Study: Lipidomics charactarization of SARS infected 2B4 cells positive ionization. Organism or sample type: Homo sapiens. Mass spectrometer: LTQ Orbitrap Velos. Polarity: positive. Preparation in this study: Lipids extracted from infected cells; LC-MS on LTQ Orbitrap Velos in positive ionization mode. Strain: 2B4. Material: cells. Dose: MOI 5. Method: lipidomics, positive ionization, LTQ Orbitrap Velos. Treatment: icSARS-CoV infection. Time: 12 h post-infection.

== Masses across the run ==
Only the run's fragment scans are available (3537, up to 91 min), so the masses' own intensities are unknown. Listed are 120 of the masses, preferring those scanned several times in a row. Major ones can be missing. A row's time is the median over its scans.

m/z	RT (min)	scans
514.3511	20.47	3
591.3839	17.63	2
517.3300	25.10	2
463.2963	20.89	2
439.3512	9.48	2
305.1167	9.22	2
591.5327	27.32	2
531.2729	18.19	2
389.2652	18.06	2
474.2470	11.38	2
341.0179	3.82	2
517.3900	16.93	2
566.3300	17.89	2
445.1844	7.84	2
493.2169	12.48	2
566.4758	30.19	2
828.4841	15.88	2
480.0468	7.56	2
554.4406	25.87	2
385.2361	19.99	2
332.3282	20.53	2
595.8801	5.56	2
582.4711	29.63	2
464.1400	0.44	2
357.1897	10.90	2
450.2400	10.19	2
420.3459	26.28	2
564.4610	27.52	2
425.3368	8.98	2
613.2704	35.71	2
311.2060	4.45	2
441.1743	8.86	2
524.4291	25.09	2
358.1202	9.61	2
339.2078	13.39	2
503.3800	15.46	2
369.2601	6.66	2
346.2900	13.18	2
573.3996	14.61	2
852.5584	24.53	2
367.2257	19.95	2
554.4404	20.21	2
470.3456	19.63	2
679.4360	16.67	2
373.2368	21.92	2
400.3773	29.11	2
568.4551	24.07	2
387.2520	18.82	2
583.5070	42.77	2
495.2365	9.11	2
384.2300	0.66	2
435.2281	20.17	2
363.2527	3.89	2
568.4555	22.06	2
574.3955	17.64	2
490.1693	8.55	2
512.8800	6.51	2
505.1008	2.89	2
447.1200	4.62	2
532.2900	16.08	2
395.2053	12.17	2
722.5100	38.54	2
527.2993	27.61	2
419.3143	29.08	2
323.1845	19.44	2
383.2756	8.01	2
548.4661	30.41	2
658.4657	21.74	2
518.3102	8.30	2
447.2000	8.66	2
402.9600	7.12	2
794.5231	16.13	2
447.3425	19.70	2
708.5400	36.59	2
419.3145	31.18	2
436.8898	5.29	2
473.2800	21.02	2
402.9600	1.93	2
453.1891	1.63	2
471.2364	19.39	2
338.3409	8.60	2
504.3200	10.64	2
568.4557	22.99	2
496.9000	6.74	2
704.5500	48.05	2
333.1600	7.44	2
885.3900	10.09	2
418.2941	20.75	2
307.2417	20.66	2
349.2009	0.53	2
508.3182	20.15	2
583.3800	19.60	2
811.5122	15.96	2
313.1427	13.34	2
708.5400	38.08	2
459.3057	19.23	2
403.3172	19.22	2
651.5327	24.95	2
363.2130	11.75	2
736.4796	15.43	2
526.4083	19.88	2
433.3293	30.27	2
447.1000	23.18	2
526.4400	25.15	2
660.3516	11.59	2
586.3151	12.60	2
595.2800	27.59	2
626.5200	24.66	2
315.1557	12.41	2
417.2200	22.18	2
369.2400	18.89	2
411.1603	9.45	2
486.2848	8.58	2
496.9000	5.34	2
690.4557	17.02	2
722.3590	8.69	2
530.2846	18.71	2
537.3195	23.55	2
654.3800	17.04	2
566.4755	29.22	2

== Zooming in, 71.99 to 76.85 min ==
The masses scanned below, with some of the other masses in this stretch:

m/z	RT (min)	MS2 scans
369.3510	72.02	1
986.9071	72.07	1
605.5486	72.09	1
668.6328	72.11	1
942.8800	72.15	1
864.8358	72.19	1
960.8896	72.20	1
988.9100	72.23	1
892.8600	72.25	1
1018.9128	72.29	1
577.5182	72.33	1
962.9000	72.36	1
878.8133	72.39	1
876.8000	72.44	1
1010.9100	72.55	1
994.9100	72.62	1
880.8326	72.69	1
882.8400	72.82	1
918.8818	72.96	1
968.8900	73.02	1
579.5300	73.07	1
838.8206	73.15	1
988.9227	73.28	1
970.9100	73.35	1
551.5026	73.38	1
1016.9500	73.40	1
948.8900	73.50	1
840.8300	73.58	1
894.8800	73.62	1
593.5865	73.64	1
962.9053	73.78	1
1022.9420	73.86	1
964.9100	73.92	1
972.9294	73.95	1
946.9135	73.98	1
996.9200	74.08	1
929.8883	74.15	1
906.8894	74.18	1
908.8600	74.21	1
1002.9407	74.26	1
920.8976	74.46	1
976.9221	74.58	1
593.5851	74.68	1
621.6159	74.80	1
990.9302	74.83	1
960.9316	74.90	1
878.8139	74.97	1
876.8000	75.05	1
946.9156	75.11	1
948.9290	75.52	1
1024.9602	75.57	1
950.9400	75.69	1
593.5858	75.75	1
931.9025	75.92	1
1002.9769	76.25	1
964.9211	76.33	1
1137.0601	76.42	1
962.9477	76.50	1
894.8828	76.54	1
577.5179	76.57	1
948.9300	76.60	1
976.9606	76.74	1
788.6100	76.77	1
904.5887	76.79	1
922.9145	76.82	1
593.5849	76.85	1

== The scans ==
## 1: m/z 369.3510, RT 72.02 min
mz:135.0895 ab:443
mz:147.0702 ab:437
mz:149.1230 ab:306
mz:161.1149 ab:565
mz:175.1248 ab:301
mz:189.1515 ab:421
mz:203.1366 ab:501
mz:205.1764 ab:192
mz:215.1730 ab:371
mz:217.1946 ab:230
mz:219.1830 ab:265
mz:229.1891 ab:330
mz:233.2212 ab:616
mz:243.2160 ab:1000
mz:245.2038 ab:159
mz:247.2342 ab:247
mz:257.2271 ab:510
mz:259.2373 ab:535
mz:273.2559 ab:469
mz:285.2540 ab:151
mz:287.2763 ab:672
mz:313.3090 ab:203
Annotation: The ion is C27H45+. A better scan would help confirm this. Some main peaks are unassigned, so the spectrum may be mixed.

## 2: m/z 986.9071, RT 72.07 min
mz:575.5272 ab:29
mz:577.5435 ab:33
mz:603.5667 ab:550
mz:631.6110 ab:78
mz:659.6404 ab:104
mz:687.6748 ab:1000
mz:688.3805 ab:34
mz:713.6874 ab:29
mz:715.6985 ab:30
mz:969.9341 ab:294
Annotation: The ion is C63H120NO6+. A better scan would help confirm this.

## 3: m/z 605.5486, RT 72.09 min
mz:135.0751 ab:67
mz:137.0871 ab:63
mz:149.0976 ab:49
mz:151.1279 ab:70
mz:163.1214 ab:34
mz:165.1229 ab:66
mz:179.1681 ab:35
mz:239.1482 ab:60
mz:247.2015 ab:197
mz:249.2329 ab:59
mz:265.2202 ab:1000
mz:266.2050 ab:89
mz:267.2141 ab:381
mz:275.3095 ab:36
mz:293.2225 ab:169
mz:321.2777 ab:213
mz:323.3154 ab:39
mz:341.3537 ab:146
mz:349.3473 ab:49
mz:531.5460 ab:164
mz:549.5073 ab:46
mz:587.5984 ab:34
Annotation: Tentative composition C39H73O4+.

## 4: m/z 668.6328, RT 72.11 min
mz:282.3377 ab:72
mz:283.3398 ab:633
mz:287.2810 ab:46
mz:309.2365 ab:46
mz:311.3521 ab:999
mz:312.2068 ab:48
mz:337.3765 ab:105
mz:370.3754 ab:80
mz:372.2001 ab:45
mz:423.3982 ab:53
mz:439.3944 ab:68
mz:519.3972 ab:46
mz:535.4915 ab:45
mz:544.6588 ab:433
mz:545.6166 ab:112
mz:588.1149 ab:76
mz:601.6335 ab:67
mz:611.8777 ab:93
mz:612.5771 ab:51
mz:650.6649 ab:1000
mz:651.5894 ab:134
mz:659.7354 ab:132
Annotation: Tentative composition C45H82NO2+. A better scan would help confirm this. Some main peaks are unassigned, so the spectrum may be mixed.

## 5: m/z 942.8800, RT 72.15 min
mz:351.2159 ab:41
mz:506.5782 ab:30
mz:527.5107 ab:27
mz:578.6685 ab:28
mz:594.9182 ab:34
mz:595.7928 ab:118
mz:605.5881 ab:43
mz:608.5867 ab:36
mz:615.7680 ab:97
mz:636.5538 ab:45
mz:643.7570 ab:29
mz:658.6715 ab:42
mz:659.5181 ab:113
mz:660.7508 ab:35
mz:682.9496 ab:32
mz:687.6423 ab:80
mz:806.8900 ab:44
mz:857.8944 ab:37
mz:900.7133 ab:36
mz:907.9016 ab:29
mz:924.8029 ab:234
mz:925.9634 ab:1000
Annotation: Tentative composition C61H116NO5+. This ion alone may not settle the call. Some main peaks are unassigned, so the spectrum may be mixed.

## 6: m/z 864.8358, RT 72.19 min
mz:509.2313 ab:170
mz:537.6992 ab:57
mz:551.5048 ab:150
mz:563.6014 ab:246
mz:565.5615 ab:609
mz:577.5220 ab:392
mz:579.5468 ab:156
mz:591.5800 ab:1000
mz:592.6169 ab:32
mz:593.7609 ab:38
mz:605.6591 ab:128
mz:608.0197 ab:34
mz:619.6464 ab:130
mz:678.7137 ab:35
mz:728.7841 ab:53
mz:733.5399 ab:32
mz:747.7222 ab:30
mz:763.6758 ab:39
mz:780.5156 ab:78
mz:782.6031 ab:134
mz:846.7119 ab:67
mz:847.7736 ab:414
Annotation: The ion is C55H110NO5+.

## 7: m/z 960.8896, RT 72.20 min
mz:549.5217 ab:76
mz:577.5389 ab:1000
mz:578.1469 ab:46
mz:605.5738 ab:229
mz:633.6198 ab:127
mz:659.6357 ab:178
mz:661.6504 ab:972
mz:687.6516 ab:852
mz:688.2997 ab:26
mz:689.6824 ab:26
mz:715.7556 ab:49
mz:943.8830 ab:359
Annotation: Tentative composition C61H118NO6+. Estimated probability 0.83.
Annotated peaks:
  549.5217 C36H69O3+
  633.6198 C42H81O3+
  659.6357 C44H83O3+
  661.6504 C44H85O3+

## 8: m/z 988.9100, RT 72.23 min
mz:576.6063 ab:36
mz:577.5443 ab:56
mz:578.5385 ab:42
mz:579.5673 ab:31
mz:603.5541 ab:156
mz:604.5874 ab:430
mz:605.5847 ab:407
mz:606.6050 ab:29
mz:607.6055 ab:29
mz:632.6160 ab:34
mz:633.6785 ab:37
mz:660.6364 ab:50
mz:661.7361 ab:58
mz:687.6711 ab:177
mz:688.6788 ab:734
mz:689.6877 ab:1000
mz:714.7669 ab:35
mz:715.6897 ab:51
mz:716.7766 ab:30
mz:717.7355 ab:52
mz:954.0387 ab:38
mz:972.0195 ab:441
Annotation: Tentative composition C63H120NO6+. What was isolated is the M+2 isotope of that ion.

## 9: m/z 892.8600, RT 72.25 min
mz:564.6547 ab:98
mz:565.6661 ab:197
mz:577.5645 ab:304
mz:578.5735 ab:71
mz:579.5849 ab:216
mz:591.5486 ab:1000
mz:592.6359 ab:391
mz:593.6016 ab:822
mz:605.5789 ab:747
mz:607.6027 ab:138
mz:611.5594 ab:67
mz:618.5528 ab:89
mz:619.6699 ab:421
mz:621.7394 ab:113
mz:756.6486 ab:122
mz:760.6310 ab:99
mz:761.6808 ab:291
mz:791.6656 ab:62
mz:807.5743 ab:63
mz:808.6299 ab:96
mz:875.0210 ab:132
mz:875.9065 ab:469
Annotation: Tentative composition C57H114NO5+. A better scan would help confirm this. Some main peaks are unassigned, so the spectrum may be mixed.

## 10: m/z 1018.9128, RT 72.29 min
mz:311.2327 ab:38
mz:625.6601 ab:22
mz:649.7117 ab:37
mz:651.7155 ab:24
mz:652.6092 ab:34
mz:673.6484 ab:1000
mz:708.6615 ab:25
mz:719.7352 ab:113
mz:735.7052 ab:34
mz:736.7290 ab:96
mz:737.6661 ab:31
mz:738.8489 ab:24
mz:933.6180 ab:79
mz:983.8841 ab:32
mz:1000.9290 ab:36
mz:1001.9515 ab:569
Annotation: Tentative composition C67H120NO5+.
Annotated peaks:
  673.6484 C45H85O3+

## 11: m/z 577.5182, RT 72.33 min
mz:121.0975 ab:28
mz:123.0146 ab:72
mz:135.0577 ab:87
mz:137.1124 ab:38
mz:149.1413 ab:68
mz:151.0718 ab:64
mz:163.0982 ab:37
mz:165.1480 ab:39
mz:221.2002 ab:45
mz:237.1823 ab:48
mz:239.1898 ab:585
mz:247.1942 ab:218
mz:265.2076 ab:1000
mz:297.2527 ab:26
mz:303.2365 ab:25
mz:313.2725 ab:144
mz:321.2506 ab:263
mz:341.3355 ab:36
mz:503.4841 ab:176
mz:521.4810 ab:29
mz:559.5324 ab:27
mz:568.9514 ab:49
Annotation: The ion is C37H69O4+. A better scan would help confirm this. Some main peaks are unassigned, so the spectrum may be mixed.

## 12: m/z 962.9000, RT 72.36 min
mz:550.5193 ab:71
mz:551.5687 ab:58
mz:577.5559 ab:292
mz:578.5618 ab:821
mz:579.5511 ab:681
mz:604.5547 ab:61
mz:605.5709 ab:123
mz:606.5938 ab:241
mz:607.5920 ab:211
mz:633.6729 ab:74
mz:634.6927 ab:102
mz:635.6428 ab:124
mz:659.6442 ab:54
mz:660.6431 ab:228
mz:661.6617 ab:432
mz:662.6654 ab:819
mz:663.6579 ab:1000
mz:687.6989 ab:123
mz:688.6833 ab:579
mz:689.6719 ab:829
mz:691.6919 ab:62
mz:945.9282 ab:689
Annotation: Tentative composition C61H118NO6+. What was isolated is the M+2 isotope of that ion.

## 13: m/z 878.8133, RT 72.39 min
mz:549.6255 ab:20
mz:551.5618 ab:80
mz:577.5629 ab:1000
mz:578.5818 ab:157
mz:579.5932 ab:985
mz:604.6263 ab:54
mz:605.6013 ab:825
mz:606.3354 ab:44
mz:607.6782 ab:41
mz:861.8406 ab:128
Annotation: Tentative composition C55H108NO6+.

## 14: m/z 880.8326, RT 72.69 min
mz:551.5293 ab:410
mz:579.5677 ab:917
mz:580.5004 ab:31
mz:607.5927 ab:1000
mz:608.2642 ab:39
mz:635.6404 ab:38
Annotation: Tentative composition C55H110NO6+. Estimated probability 0.79.
Annotated peaks:
  579.5677 C38H75O3+

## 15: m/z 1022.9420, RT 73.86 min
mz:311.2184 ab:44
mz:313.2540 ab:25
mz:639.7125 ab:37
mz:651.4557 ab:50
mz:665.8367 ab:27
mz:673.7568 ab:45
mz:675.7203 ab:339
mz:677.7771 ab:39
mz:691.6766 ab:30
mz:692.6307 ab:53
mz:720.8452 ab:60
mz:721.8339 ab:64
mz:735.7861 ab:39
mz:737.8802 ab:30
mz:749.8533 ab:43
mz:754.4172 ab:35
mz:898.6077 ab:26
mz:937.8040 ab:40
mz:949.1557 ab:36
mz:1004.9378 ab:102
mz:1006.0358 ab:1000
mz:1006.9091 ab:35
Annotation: Tentative composition C67H124NO5+. Some main peaks are unassigned, so the spectrum may be mixed.

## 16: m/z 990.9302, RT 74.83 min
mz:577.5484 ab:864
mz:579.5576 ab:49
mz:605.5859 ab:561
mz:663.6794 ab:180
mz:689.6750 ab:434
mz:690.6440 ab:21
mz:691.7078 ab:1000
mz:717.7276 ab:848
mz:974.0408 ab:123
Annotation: Tentative composition C63H124NO6+.

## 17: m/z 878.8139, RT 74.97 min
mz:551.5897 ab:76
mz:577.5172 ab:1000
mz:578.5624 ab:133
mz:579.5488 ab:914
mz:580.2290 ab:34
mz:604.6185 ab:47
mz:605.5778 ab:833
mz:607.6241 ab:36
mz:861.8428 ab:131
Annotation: Likely formula C55H104O6 ([M+NH4]+, ion C55H108NO6+).

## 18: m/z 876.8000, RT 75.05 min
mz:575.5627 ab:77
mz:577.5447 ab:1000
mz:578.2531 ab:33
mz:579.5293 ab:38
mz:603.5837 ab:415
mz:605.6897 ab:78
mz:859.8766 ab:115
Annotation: Tentative composition C55H106NO6+. A better scan would help confirm this. Estimated probability 0.68.

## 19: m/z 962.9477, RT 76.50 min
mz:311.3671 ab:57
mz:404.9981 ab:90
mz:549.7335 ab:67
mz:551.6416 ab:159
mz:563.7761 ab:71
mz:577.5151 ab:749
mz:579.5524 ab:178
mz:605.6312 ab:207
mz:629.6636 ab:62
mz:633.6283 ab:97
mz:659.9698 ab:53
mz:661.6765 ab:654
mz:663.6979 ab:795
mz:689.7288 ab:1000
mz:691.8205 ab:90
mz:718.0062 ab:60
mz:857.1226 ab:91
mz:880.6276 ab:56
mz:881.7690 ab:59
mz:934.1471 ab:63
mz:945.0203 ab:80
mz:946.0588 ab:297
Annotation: Tentative composition C62H124NO5+. A better scan would help confirm this.

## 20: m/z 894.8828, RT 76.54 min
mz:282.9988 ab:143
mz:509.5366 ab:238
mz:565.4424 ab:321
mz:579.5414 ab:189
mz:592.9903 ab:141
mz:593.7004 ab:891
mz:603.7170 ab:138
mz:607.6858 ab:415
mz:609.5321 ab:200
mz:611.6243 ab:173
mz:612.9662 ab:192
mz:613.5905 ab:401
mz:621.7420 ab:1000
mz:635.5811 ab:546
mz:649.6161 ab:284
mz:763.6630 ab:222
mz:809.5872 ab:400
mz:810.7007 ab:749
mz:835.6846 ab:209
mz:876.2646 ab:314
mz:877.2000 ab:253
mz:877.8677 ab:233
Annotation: Tentative composition C57H116NO5+. Some main peaks are unassigned, so the spectrum may be mixed.

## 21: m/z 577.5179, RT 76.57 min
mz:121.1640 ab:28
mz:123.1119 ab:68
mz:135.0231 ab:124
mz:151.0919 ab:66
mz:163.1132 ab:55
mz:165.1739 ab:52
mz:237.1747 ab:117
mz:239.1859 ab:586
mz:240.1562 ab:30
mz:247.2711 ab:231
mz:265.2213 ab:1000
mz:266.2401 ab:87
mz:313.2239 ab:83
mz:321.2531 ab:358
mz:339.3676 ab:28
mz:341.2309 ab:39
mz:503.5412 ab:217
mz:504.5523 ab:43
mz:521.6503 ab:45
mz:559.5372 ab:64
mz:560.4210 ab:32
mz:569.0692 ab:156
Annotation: Tentative composition C37H69O4+. Some main peaks are unassigned, so the spectrum may be mixed.

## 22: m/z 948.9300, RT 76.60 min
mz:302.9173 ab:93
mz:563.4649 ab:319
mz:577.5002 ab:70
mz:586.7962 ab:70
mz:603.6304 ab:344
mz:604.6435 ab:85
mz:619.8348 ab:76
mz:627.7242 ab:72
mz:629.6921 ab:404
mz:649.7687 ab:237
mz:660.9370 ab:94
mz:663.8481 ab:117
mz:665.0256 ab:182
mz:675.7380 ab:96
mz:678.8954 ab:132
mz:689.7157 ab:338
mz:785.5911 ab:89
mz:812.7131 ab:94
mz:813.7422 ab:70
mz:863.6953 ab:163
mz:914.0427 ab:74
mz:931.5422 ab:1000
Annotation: Tentative composition C61H122NO5+.

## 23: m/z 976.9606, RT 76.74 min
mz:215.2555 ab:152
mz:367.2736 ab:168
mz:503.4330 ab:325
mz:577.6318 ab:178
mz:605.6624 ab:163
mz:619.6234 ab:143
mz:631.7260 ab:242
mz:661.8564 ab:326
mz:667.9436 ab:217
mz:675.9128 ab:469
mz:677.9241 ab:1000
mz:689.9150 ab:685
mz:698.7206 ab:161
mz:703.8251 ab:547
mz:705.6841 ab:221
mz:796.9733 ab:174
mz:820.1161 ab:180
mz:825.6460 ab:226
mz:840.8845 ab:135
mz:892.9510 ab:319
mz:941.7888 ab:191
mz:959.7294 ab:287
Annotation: Tentative composition C63H126NO5+. A better scan would help confirm this.

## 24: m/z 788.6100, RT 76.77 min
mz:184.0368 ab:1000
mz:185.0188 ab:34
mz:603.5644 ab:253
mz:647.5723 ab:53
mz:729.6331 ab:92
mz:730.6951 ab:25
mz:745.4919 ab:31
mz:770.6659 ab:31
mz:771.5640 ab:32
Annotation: Likely formula C44H86NO8P ([M+H]+, ion C44H87NO8P+). A better scan would help confirm this. Estimated probability 0.71.
Annotated peaks:
  184.0368 C4H11NO5P+
  647.5723 C38H80O5P+

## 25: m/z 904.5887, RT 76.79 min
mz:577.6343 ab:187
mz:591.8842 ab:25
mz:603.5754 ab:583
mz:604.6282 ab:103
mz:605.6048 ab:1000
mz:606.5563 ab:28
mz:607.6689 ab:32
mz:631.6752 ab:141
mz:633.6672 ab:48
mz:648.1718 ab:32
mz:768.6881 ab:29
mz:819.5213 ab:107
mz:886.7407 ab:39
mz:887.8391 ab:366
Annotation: Tentative composition C47H87NO13P+. Estimated probability 0.73.
Annotated peaks:
  603.5754 C43H73N+•
  605.6048 C44H77+
  631.6752 C44H87O+
  819.5213 C46H76O10P+

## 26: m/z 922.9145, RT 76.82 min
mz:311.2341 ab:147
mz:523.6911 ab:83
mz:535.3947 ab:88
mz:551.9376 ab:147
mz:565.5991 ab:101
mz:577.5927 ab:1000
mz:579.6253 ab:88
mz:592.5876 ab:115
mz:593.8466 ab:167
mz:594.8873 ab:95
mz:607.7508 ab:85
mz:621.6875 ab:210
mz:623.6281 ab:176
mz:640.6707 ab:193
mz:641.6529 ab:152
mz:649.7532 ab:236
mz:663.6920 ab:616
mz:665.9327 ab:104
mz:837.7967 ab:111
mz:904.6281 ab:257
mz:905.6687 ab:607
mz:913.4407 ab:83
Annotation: Tentative composition C59H120NO5+. A better scan would help confirm this.

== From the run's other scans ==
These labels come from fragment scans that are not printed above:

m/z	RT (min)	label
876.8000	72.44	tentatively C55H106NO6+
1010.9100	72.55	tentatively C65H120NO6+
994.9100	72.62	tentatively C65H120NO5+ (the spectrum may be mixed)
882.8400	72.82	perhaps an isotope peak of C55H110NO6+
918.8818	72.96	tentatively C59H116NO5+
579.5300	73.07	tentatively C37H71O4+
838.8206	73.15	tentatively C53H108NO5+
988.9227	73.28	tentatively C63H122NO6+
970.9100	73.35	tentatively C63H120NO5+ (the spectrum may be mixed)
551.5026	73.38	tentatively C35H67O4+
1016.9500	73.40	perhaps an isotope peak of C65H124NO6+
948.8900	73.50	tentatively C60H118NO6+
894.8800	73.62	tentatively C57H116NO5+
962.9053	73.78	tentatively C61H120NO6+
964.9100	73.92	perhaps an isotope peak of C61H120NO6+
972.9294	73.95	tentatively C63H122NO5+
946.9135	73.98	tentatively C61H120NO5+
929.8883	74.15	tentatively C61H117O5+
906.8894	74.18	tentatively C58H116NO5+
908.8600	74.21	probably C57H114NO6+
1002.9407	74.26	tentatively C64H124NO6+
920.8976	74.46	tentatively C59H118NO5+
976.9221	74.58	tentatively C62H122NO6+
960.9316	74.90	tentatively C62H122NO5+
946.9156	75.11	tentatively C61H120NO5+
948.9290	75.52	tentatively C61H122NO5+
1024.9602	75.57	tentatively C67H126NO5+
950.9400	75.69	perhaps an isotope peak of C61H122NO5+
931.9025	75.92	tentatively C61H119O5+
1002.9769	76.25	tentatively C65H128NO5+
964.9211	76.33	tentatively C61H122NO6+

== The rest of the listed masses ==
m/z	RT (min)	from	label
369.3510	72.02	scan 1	probably C27H45+ (the spectrum may be mixed)
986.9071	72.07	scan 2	probably C63H120NO6+
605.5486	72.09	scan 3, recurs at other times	tentatively C39H73O4+ (perhaps background, or a peak's tail)
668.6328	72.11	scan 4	tentatively C45H82NO2+ (the spectrum may be mixed)
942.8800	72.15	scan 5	tentatively C61H116NO5+ (the spectrum may be mixed)
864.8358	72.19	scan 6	probably C55H110NO5+
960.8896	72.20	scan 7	tentatively C61H118NO6+
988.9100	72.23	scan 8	perhaps an isotope peak of C63H120NO6+
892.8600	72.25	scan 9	tentatively C57H114NO5+ (the spectrum may be mixed)
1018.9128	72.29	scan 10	tentatively C67H120NO5+
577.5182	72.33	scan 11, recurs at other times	probably C37H69O4+ (the spectrum may be mixed) (perhaps background, or a peak's tail)
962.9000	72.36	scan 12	perhaps an isotope peak of C61H118NO6+
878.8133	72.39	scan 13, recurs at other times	tentatively C55H108NO6+ (perhaps background, or a peak's tail)
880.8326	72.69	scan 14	tentatively C55H110NO6+
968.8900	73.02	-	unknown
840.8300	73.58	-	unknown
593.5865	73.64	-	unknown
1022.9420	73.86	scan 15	tentatively C67H124NO5+ (the spectrum may be mixed)
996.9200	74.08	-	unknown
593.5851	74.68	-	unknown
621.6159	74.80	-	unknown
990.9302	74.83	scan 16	tentatively C63H124NO6+
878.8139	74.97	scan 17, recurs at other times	probably C55H104O6 [M+NH4]+ (perhaps background, or a peak's tail)
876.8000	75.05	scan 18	tentatively C55H106NO6+
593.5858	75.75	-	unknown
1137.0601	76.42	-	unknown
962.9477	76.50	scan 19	tentatively C62H124NO5+
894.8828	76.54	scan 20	tentatively C57H116NO5+ (the spectrum may be mixed)
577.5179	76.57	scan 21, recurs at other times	tentatively C37H69O4+ (the spectrum may be mixed) (perhaps background, or a peak's tail)
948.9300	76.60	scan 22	tentatively C61H122NO5+
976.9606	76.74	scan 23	tentatively C63H126NO5+
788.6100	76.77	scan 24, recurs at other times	probably C44H86NO8P [M+H]+ (perhaps background, or a peak's tail)
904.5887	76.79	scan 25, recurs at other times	tentatively C47H87NO13P+ (perhaps background, or a peak's tail)
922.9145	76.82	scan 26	tentatively C59H120NO5+
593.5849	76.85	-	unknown